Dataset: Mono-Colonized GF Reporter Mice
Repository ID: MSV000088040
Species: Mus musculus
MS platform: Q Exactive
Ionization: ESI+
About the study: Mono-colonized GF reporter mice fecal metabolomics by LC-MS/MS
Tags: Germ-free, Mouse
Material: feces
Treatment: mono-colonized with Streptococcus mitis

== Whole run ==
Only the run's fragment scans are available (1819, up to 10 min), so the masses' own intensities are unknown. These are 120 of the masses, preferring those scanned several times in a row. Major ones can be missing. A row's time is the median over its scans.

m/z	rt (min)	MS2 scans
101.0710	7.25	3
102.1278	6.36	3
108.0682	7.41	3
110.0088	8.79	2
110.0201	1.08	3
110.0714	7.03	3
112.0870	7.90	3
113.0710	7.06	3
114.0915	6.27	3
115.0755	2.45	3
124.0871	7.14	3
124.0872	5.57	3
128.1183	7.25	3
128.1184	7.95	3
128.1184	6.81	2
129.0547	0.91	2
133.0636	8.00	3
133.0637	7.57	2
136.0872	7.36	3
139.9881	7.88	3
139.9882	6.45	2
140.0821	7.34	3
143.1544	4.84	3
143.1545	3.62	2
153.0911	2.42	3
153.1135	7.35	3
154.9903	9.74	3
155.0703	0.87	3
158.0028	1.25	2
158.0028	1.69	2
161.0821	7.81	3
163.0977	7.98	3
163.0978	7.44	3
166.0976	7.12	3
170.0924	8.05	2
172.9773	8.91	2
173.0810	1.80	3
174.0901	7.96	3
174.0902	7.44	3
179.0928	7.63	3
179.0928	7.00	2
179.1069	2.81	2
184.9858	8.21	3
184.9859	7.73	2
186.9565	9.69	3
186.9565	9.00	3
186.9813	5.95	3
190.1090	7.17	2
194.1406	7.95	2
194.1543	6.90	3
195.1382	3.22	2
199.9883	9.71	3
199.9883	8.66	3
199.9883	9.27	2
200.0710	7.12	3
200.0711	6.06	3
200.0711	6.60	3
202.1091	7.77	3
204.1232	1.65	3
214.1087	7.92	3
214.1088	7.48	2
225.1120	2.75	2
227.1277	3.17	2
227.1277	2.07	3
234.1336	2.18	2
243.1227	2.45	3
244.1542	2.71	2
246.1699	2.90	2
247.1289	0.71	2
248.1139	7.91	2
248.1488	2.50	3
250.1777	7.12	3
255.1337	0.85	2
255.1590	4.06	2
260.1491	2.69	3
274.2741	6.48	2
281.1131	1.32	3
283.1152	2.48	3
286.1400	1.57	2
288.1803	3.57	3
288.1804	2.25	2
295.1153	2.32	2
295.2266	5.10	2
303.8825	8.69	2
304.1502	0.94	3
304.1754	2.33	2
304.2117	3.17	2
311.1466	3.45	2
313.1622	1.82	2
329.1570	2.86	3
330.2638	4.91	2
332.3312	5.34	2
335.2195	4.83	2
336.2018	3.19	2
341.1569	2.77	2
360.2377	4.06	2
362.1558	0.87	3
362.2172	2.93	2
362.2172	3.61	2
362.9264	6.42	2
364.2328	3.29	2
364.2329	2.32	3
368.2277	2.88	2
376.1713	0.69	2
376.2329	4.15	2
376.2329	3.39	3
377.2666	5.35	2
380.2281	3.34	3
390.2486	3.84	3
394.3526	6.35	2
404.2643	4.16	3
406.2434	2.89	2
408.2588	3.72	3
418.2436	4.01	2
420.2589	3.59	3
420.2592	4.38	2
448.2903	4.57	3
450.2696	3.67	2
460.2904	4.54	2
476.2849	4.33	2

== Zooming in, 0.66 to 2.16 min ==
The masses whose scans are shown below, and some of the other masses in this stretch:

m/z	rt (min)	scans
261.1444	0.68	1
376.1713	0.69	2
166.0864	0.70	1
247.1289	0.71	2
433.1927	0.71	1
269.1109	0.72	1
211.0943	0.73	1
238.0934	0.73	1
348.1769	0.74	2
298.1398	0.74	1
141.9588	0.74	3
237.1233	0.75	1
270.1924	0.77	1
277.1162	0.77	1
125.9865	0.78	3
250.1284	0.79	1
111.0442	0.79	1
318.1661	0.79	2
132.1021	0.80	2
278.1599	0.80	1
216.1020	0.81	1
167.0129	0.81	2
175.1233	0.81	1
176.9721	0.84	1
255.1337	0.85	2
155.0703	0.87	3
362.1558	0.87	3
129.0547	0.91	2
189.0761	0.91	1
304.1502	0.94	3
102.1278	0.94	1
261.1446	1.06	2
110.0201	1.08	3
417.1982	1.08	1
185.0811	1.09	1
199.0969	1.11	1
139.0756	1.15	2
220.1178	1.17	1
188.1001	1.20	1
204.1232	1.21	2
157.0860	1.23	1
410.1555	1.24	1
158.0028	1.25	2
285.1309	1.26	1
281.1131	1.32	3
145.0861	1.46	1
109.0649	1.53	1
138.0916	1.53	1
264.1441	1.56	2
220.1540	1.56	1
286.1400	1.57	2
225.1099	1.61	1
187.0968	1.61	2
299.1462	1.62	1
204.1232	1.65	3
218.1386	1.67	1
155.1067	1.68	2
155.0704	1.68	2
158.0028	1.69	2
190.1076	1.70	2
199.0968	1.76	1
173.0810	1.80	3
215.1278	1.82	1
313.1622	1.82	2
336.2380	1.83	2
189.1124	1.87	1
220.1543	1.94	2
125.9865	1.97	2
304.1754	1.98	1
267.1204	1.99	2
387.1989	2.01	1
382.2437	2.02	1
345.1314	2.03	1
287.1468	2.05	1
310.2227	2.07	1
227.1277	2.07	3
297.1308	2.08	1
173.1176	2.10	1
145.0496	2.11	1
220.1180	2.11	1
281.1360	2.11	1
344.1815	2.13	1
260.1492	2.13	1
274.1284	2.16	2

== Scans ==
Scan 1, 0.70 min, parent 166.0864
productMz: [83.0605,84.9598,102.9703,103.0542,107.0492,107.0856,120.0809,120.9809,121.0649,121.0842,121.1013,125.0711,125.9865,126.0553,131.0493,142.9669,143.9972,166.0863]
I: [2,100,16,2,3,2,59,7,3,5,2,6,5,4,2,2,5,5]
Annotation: Ion formula C9H12NO2+; adduct and structure open. Some main peaks are unassigned, so the spectrum may be mixed.

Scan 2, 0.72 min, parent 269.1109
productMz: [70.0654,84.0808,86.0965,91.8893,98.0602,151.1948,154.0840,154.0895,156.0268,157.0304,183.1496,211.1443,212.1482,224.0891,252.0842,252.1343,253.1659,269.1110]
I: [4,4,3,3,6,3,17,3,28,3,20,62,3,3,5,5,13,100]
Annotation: C10H18N2NaO5+; most likely C10H18N2O5 as [M+Na]+. No structure assigned.

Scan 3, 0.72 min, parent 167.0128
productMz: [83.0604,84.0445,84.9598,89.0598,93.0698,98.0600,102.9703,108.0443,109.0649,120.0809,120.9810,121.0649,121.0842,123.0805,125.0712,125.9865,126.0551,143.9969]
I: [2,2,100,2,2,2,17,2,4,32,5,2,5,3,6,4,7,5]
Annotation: Likely calcium adduct ion: CaC5H7N2O2+.

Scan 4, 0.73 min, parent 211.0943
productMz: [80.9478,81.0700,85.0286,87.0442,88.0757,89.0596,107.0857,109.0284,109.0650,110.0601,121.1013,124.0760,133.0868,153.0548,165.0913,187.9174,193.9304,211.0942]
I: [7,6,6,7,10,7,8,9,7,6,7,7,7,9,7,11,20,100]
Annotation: Small ions: 153.0548 C8H9O3+, 89.0596 C4H9O2+, 88.0757 C4H10NO+, 87.0442 C4H7O2+, 85.0286 C4H5O2+, 81.0700 C6H9+. No confident formula. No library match.

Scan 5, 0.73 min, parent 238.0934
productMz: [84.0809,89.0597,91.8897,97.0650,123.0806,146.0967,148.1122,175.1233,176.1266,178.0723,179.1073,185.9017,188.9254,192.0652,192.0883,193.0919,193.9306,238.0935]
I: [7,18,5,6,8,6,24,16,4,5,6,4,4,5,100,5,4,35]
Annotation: Tentatively Sepiapterin, CC(O)C(=O)C1=Nc2c([nH]c(N)nc2=O)NC1 (C9H11N5O3, [M+H]+).
Annotated peaks: 84.0809 = C5H10N+ | 89.0597 = C4H9O2+ | 97.0650 = C6H9O+ | 178.0723 = C7H8N5O+ (C2H4O2 lost) | 192.0883 = C8H10N5O+ (CH2O2 lost) | 238.0935 = C9H12N5O3+ precursor
Chance of each structure for C9H11N5O3 [M+H]+: Sepiapterin, CC(O)C(=O)C1=Nc2c([nH]c(N)nc2=O)NC1 (51%) | not listed (49%)

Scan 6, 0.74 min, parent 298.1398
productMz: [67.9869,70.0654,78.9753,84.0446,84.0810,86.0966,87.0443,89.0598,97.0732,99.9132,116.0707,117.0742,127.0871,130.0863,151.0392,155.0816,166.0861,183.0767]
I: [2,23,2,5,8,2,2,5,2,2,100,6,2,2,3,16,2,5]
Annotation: C13H20N3O5+; most likely C13H19N3O5 as [M+H]+. No structure assigned.
Annotated peaks: 70.0654 = C4H8N+ | 84.0446 = C4H6NO+ | 84.0810 = C5H10N+ | 89.0598 = C4H9O2+ | 116.0707 = C5H10NO2+ | 155.0816 = C7H11N2O2+ | 183.0767 = C8H11N2O3+
Chance of each structure for C13H19N3O5 [M+H]+: CC(NC(=O)C1CCC(=O)N1)C(=O)N1CCCC1C(=O)O (in silico) (22%) | not listed (78%)

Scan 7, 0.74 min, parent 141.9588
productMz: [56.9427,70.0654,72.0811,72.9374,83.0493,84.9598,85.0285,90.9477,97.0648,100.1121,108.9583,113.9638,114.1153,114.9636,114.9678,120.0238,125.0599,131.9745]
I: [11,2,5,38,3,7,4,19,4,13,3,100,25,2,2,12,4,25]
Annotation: Likely inorganic or metal-containing ion.

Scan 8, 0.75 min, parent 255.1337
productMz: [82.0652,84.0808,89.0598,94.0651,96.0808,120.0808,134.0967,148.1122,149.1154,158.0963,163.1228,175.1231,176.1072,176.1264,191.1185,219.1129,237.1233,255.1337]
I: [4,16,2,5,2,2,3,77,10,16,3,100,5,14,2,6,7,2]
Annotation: Tentatively pyrraline, NC(CCCCn1c(C=O)ccc1CO)C(=O)O (C12H18N2O4, [M+H]+).
Annotated peaks: 82.0652 = C5H8N+ | 84.0808 = C5H10N+ | 94.0651 = C6H8N+ | 148.1122 = C10H14N+ | 158.0963 = C11H12N+ | 175.1231 = C11H15N2+ (CH4O4 lost) | 176.1072 = C11H14NO+ (CH5NO3 lost) | 219.1129 = C12H15N2O2+ (2 H2O lost) | 237.1233 = C12H17N2O3+ (H2O lost) | 255.1337 = C12H19N2O4+ precursor
Chance of each structure for C12H18N2O4 [M+H]+: pyrraline, NC(CCCCn1c(C=O)ccc1CO)C(=O)O (69%) | NC(CCCCc1cc(CO)[nH]c1C=O)C(=O)O (4%) | not listed (27%)

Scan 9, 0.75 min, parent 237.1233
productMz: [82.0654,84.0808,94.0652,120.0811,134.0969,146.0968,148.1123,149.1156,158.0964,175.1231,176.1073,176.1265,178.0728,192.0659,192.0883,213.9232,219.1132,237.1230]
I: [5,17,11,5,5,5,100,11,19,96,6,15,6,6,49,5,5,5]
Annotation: Tentative composition C12H17N2O3+.
Annotated peaks: 82.0654 = C5H8N+ | 84.0808 = C5H10N+ | 94.0652 = C6H8N+ | 120.0811 = C8H10N+ | 134.0969 = C9H12N+ | 146.0968 = C10H12N+ (C2H5NO3 lost) | 148.1123 = C10H14N+ (C2H3NO3 lost) | 158.0964 = C11H12N+ (CH5NO3 lost) | 175.1231 = C11H15N2+ (CH2O3 lost) | 176.1073 = C11H14NO+ (CH3NO2 lost) | 192.0659 = C10H10NO3+ (C2H7N lost) | 219.1132 = C12H15N2O2+ (H2O lost) | 237.1230 = C12H17N2O3+ precursor
Chance of each structure for C12H18N2O4 [M+H-H2O]+: pyrraline, NC(CCCCn1c(C=O)ccc1CO)C(=O)O (23%) | not listed (77%)

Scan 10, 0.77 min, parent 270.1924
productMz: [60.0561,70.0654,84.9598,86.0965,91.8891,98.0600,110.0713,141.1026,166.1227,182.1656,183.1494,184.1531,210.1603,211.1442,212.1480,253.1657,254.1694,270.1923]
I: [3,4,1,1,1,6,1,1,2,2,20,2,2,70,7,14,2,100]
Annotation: [M+H]+ of C12H23N5O2; a weak lead is cyclo(L-Leu-Arg), CC(C)CC1NC(=O)C(CCCNC(=N)N)NC1=O or something close to it. Class: Carboxylic acids and derivatives.
Annotated peaks: 70.0654 = C4H8N+ | 98.0600 = C5H8NO+ | 183.1494 = C10H19N2O+ (C2H5N3O lost) | 211.1442 = C11H19N2O2+ (CH5N3 lost) | 253.1657 = C12H21N4O2+ (NH3 lost) | 270.1923 = C12H24N5O2+ precursor
Chance of each structure for C12H23N5O2 [M+H]+: cyclo(L-Leu-Arg), CC(C)CC1NC(=O)C(CCCNC(=N)N)NC1=O (36%) | CCC(C)C1NC(=O)C(CCCNC(=N)N)NC1=O (in silico) (8%) | not listed (56%)

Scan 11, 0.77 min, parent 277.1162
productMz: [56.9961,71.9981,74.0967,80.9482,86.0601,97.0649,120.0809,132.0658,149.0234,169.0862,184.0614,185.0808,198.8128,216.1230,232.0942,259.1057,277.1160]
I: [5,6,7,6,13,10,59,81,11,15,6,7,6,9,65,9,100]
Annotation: Comes out with scan 8, and the two masses fit one molecule, C12H18N2O4, as [M+H]+ there and [M+Na]+ here. So this ion is probably C12H18N2NaO4+.
Annotated peaks: 74.0967 = C4H12N+ | 86.0601 = C4H8NO+ | 97.0649 = C6H9O+ | 120.0809 = C8H10N+ | 132.0658 = C5H10NO3+ | 149.0234 = C8H5O3+ | 169.0862 = C9H13O3+ | 184.0614 = C8H10NO4+ (C4H8NNa lost) | 185.0808 = C9H13O4+ (C3H5N2Na lost) | 232.0942 = C11H15NNaO3+ (CH3NO lost) | 259.1057 = C12H16N2NaO3+ (H2O lost) | 277.1160 = C12H18N2NaO4+ precursor

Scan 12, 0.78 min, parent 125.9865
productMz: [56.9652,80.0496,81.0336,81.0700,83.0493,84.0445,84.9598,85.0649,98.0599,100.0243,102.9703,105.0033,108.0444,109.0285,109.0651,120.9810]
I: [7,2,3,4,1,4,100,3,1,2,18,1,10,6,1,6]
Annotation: Likely calcium adduct ion: CaC3H4NO2+.

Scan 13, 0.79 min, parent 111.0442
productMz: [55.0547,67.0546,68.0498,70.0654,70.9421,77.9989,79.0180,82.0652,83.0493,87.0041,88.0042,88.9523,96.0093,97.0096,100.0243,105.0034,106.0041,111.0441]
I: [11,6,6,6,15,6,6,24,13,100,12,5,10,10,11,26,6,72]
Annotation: C6H7O2+; most likely C6H6O2 as [M+H]+. No structure assigned.

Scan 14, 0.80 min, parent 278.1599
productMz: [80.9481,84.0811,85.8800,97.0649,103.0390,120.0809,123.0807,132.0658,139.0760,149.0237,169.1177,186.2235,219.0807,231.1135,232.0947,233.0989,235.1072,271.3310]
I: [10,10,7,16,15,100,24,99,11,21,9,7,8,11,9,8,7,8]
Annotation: Tentative composition C12H24NO6+.
Annotated peaks: 84.0811 = C5H10N+ | 97.0649 = C6H9O+ | 103.0390 = C4H7O3+ | 120.0809 = C8H10N+ | 132.0658 = C5H10NO3+ | 139.0760 = C8H11O2+ | 149.0237 = C8H5O3+

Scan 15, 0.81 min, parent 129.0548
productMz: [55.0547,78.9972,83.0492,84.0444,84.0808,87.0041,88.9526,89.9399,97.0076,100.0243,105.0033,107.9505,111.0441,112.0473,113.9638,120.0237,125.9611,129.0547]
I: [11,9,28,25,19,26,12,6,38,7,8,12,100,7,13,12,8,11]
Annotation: Mass differences fit H2O to 111.0441, CH2O2 to 83.0492, C2H2O3 to 55.0547. Small ions: 111.0441 C6H7O2+, 84.0444 C4H6NO+, 83.0492 C5H7O+, 55.0547 C4H7+. No confident formula. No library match.

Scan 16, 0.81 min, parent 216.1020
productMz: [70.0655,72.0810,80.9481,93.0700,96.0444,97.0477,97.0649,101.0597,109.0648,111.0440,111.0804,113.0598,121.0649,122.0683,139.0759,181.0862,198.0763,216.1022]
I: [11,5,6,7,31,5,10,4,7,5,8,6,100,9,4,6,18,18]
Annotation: Tentative composition C13H14NO2+.
Annotated peaks: 70.0655 = C4H8N+ | 93.0700 = C7H9+ | 96.0444 = C5H6NO+ | 97.0649 = C6H9O+ | 101.0597 = C5H9O2+ | 109.0648 = C7H9O+ | 111.0440 = C6H7O2+ | 111.0804 = C7H11O+ | 113.0598 = C6H9O2+ | 121.0649 = C8H9O+ (C5H5NO lost) | 139.0759 = C8H11O2+ (C5H3N lost) | 216.1022 = C13H14NO2+ precursor

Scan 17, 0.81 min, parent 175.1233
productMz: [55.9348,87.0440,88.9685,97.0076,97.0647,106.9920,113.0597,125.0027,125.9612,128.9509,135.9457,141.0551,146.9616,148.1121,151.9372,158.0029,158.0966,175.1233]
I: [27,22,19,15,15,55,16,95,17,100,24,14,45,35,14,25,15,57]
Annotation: Tentative composition C11H15N2+. May be an in-source fragment. Some main peaks are unassigned, so the spectrum may be mixed.

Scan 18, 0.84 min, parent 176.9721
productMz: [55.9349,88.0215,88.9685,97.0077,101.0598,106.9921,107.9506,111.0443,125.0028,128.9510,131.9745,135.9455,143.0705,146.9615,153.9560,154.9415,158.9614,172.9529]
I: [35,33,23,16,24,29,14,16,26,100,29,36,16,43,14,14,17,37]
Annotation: Likely inorganic or metal-containing ion.

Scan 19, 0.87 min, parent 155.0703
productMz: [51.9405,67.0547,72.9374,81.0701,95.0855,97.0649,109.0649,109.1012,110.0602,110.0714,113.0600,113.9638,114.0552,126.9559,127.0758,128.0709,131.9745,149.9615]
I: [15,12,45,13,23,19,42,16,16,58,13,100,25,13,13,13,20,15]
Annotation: Tentative composition C8H11O3+. May be an in-source fragment. Some main peaks are unassigned, so the spectrum may be mixed.

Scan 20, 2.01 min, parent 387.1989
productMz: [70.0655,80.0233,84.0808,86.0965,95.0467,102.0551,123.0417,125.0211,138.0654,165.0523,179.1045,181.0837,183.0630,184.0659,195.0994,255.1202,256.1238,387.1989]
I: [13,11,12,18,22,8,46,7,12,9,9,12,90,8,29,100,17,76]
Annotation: Small ions: 102.0551 C4H8NO2+, 86.0965 C5H12N+, 84.0808 C5H10N+, 70.0655 C4H8N+. No confident formula. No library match.

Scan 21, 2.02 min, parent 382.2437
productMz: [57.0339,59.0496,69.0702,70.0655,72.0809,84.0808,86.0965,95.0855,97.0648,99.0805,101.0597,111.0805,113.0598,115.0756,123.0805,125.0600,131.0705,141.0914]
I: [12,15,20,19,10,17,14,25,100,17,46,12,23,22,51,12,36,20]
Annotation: C17H36NO8+; most likely C17H32O8 as [M+NH4]+. No structure assigned.
Annotated peaks: 57.0339 = C3H5O+ | 59.0496 = C3H7O+ | 69.0702 = C5H9+ | 95.0855 = C7H11+ | 97.0648 = C6H9O+ | 99.0805 = C6H11O+ | 101.0597 = C5H9O2+ | 111.0805 = C7H11O+ | 113.0598 = C6H9O2+ | 115.0756 = C6H11O2+ | 125.0600 = C7H9O2+ | 131.0705 = C6H11O3+ | 141.0914 = C8H13O2+

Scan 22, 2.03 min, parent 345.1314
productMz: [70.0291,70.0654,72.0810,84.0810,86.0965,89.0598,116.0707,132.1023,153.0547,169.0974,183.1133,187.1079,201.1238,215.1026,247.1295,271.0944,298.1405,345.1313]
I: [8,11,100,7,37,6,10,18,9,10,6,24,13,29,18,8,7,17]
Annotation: Small ions: 169.0974 C8H13N2O2+, 153.0547 C8H9O3+, 132.1023 C6H14NO2+, 116.0707 C5H10NO2+, 89.0598 C4H9O2+, 86.0965 C5H12N+, 84.0810 C5H10N+, 72.0810 C4H10N+, 70.0654 C4H8N+, 70.0291 C3H4NO+. No confident formula. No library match.

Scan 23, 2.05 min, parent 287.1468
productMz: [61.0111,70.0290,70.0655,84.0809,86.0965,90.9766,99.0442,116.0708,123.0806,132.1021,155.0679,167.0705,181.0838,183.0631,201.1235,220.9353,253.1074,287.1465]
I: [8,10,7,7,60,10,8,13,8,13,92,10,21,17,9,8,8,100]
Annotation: Small ions: 132.1021 C6H14NO2+, 116.0708 C5H10NO2+, 86.0965 C5H12N+, 84.0809 C5H10N+, 70.0655 C4H8N+, 70.0290 C3H4NO+. No confident formula. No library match.

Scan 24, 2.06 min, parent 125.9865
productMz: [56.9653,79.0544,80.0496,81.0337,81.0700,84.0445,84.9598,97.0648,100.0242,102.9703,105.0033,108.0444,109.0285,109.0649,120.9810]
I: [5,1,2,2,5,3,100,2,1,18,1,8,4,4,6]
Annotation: Likely calcium adduct ion: CaC3H4NO2+.

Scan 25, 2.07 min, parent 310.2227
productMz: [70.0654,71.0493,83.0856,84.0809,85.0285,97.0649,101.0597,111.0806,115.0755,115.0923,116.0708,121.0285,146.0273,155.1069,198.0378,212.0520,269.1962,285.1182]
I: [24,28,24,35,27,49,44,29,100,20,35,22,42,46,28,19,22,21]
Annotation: Tentative composition C14H32NO6+. This scan alone may not settle the call.
Annotated peaks: 71.0493 = C4H7O+ | 83.0856 = C6H11+ | 85.0285 = C4H5O2+ | 97.0649 = C6H9O+ | 101.0597 = C5H9O2+ | 111.0806 = C7H11O+ | 115.0755 = C6H11O2+ | 121.0285 = C7H5O2+ | 155.1069 = C9H15O2+

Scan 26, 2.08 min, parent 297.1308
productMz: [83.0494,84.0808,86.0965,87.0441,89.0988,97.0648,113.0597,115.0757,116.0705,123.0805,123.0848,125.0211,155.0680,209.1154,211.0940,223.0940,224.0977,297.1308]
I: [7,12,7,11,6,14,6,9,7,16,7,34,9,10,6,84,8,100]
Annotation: Small ions: 116.0705 C5H10NO2+, 115.0757 C6H11O2+, 113.0597 C6H9O2+, 97.0648 C6H9O+, 87.0441 C4H7O2+, 86.0965 C5H12N+, 84.0808 C5H10N+, 83.0494 C5H7O+. No confident formula. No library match.

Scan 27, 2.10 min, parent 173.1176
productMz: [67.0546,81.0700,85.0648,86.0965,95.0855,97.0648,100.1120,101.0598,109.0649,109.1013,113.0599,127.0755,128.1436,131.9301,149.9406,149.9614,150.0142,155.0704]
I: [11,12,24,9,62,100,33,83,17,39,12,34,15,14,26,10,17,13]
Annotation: C9H17O3+; most likely C9H16O3 as [M+H]+. No structure assigned.
Annotated peaks: 67.0546 = C5H7+ | 81.0700 = C6H9+ (C3H8O3 lost) | 85.0648 = C5H9O+ (C4H8O2 lost) | 95.0855 = C7H11+ (C2H6O3 lost) | 97.0648 = C6H9O+ (C3H8O2 lost) | 101.0598 = C5H9O2+ (C4H8O lost) | 109.0649 = C7H9O+ | 109.1013 = C8H13+ (CH2O2 + H2O lost) | 113.0599 = C6H9O2+ (C3H8O lost) | 127.0755 = C7H11O2+ (C2H6O lost)

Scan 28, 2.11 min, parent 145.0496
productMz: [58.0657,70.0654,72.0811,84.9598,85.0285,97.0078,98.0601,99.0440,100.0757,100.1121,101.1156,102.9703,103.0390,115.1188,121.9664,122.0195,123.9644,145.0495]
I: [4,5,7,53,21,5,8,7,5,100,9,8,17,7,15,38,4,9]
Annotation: Tentative composition C6H9O4+. Some main peaks are unassigned, so the spectrum may be mixed.

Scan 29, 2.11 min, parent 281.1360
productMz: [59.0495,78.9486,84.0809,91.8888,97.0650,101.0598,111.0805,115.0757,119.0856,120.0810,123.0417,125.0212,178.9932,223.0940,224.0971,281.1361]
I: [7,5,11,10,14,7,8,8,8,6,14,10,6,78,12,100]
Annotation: Small ions: 120.0810 C8H10N+, 119.0856 C9H11+, 115.0757 C6H11O2+, 111.0805 C7H11O+, 101.0598 C5H9O2+, 97.0650 C6H9O+, 84.0809 C5H10N+, 59.0495 C3H7O+. No confident formula. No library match.

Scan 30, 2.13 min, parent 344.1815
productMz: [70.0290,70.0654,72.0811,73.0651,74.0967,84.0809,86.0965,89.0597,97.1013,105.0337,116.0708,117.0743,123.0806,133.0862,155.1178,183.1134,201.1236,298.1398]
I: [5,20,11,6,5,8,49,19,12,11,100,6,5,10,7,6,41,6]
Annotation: C15H26N3O6+; most likely C15H25N3O6 as [M+H]+. No structure assigned. This scan alone may not settle the call.
Annotated peaks: 70.0290 = C3H4NO+ | 70.0654 = C4H8N+ | 72.0811 = C4H10N+ | 73.0651 = C4H9O+ | 74.0967 = C4H12N+ | 84.0809 = C5H10N+ | 86.0965 = C5H12N+ | 89.0597 = C4H9O2+ | 97.1013 = C7H13+ | 105.0337 = C7H5O+ | 116.0708 = C5H10NO2+ | 133.0862 = C6H13O3+ | 155.1178 = C8H15N2O+ | 183.1134 = C9H15N2O2+ | 201.1236 = C9H17N2O3+ | 298.1398 = C13H20N3O5+ (C2H6O lost)

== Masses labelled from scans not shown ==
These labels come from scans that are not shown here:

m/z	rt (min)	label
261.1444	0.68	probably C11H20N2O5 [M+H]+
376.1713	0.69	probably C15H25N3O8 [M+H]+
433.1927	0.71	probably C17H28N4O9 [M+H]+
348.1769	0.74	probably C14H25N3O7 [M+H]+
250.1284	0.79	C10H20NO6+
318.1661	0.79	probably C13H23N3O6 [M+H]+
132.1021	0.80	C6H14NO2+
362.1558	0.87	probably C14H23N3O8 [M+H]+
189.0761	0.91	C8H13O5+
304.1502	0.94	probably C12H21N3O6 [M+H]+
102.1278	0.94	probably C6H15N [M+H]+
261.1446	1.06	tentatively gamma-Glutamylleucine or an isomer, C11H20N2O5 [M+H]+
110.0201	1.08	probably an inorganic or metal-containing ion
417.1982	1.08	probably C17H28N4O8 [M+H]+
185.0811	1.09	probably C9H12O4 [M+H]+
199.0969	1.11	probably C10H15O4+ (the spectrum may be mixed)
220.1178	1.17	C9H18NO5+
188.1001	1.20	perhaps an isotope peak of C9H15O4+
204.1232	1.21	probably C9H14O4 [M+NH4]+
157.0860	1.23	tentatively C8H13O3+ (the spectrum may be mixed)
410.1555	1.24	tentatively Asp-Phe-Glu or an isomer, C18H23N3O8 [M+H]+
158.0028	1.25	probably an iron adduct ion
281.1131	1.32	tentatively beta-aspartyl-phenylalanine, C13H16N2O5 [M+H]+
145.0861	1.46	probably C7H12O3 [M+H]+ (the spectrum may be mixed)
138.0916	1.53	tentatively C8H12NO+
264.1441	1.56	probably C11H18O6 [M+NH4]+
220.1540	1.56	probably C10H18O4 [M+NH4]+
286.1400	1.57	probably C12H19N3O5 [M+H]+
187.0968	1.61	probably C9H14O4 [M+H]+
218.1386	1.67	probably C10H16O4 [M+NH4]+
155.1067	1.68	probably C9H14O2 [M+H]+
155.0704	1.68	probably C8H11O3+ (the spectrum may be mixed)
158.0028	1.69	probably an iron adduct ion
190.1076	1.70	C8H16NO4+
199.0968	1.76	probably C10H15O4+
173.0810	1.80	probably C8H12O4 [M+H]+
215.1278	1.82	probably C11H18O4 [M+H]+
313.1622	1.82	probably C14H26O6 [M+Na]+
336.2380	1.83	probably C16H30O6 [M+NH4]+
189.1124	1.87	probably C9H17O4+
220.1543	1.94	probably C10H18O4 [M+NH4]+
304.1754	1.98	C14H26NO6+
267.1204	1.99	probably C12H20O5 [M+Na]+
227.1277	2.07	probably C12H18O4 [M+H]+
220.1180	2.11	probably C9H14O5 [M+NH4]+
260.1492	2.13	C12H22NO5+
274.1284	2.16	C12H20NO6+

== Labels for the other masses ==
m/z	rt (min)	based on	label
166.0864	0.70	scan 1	probably C9H12NO2+ (the spectrum may be mixed)
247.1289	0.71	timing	probably [M+H]+ of the molecule that gives 269.1109 (C10H18N2O5)
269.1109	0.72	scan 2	probably C10H18N2O5 [M+Na]+
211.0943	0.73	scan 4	unknown
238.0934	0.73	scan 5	tentatively Sepiapterin, C9H11N5O3 [M+H]+
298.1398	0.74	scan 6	probably C13H19N3O5 [M+H]+
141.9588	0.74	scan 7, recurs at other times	probably an inorganic or metal-containing ion (perhaps background, or a peak's tail)
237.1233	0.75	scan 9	tentatively C12H17N2O3+
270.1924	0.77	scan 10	tentatively cyclo(L-Leu-Arg) or an isomer, C12H23N5O2 [M+H]+
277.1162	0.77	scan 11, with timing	probably [M+Na]+ of the molecule that gives 255.1337 (tentatively pyrraline)
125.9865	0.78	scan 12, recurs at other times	probably a calcium adduct ion (perhaps background, or a peak's tail)
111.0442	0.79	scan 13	probably C6H6O2 [M+H]+
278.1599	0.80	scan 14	tentatively C12H24NO6+
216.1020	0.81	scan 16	tentatively C13H14NO2+
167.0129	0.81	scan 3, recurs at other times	probably a calcium adduct ion (perhaps background, or a peak's tail)
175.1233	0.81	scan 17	tentatively C11H15N2+ (the spectrum may be mixed)
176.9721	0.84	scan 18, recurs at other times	probably an inorganic or metal-containing ion (perhaps background, or a peak's tail)
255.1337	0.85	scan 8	tentatively pyrraline, C12H18N2O4 [M+H]+
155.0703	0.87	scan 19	tentatively C8H11O3+ (the spectrum may be mixed)
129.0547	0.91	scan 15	unknown
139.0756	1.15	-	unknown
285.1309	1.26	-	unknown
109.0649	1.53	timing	probably [M+H-2H2O]+ of the molecule that gives 145.0861 (C7H12O3)
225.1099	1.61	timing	probably [M+Na]+ of the molecule that gives 220.1540 (C10H18O4)
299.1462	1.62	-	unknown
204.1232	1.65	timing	probably [M+NH4]+ of the molecule that gives 187.0968 (C9H14O4)
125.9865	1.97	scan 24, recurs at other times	probably a calcium adduct ion (perhaps background, or a peak's tail)
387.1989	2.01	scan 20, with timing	probably [M+Na]+ of the molecule that gives 382.2437 (C17H32O8)
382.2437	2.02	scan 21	probably C17H32O8 [M+NH4]+
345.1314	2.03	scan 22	unknown
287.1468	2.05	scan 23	unknown
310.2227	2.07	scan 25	tentatively C14H32NO6+
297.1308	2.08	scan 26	unknown
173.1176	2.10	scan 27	probably C9H16O3 [M+H]+
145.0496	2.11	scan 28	tentatively C6H9O4+ (the spectrum may be mixed)
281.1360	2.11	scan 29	unknown
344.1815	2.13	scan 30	probably C15H25N3O6 [M+H]+

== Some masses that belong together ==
- At 0.72 min, 2 masses probably come from one molecule, C10H18N2O5: 269.1109 [M+Na]+ and 247.1289 [M+H]+.
- At 0.85 min, 2 masses probably come from one molecule, tentatively pyrraline (C12H18N2O4): 255.1337 [M+H]+ and 277.1162 [M+Na]+.
- At 1.46 min, 2 masses probably come from one molecule, C7H12O3: 145.0861 [M+H]+ and 109.0649 [M+H-2H2O]+.
- At 1.56 min, 2 masses probably come from one molecule, C10H18O4: 220.1540 [M+NH4]+ and 225.1099 [M+Na]+.
- At 1.61 min, 2 masses probably come from one molecule, C9H14O4: 187.0968 [M+H]+ and 204.1232 [M+NH4]+.
- At 2.02 min, 2 masses probably come from one molecule, C17H32O8: 382.2437 [M+NH4]+ and 387.1989 [M+Na]+.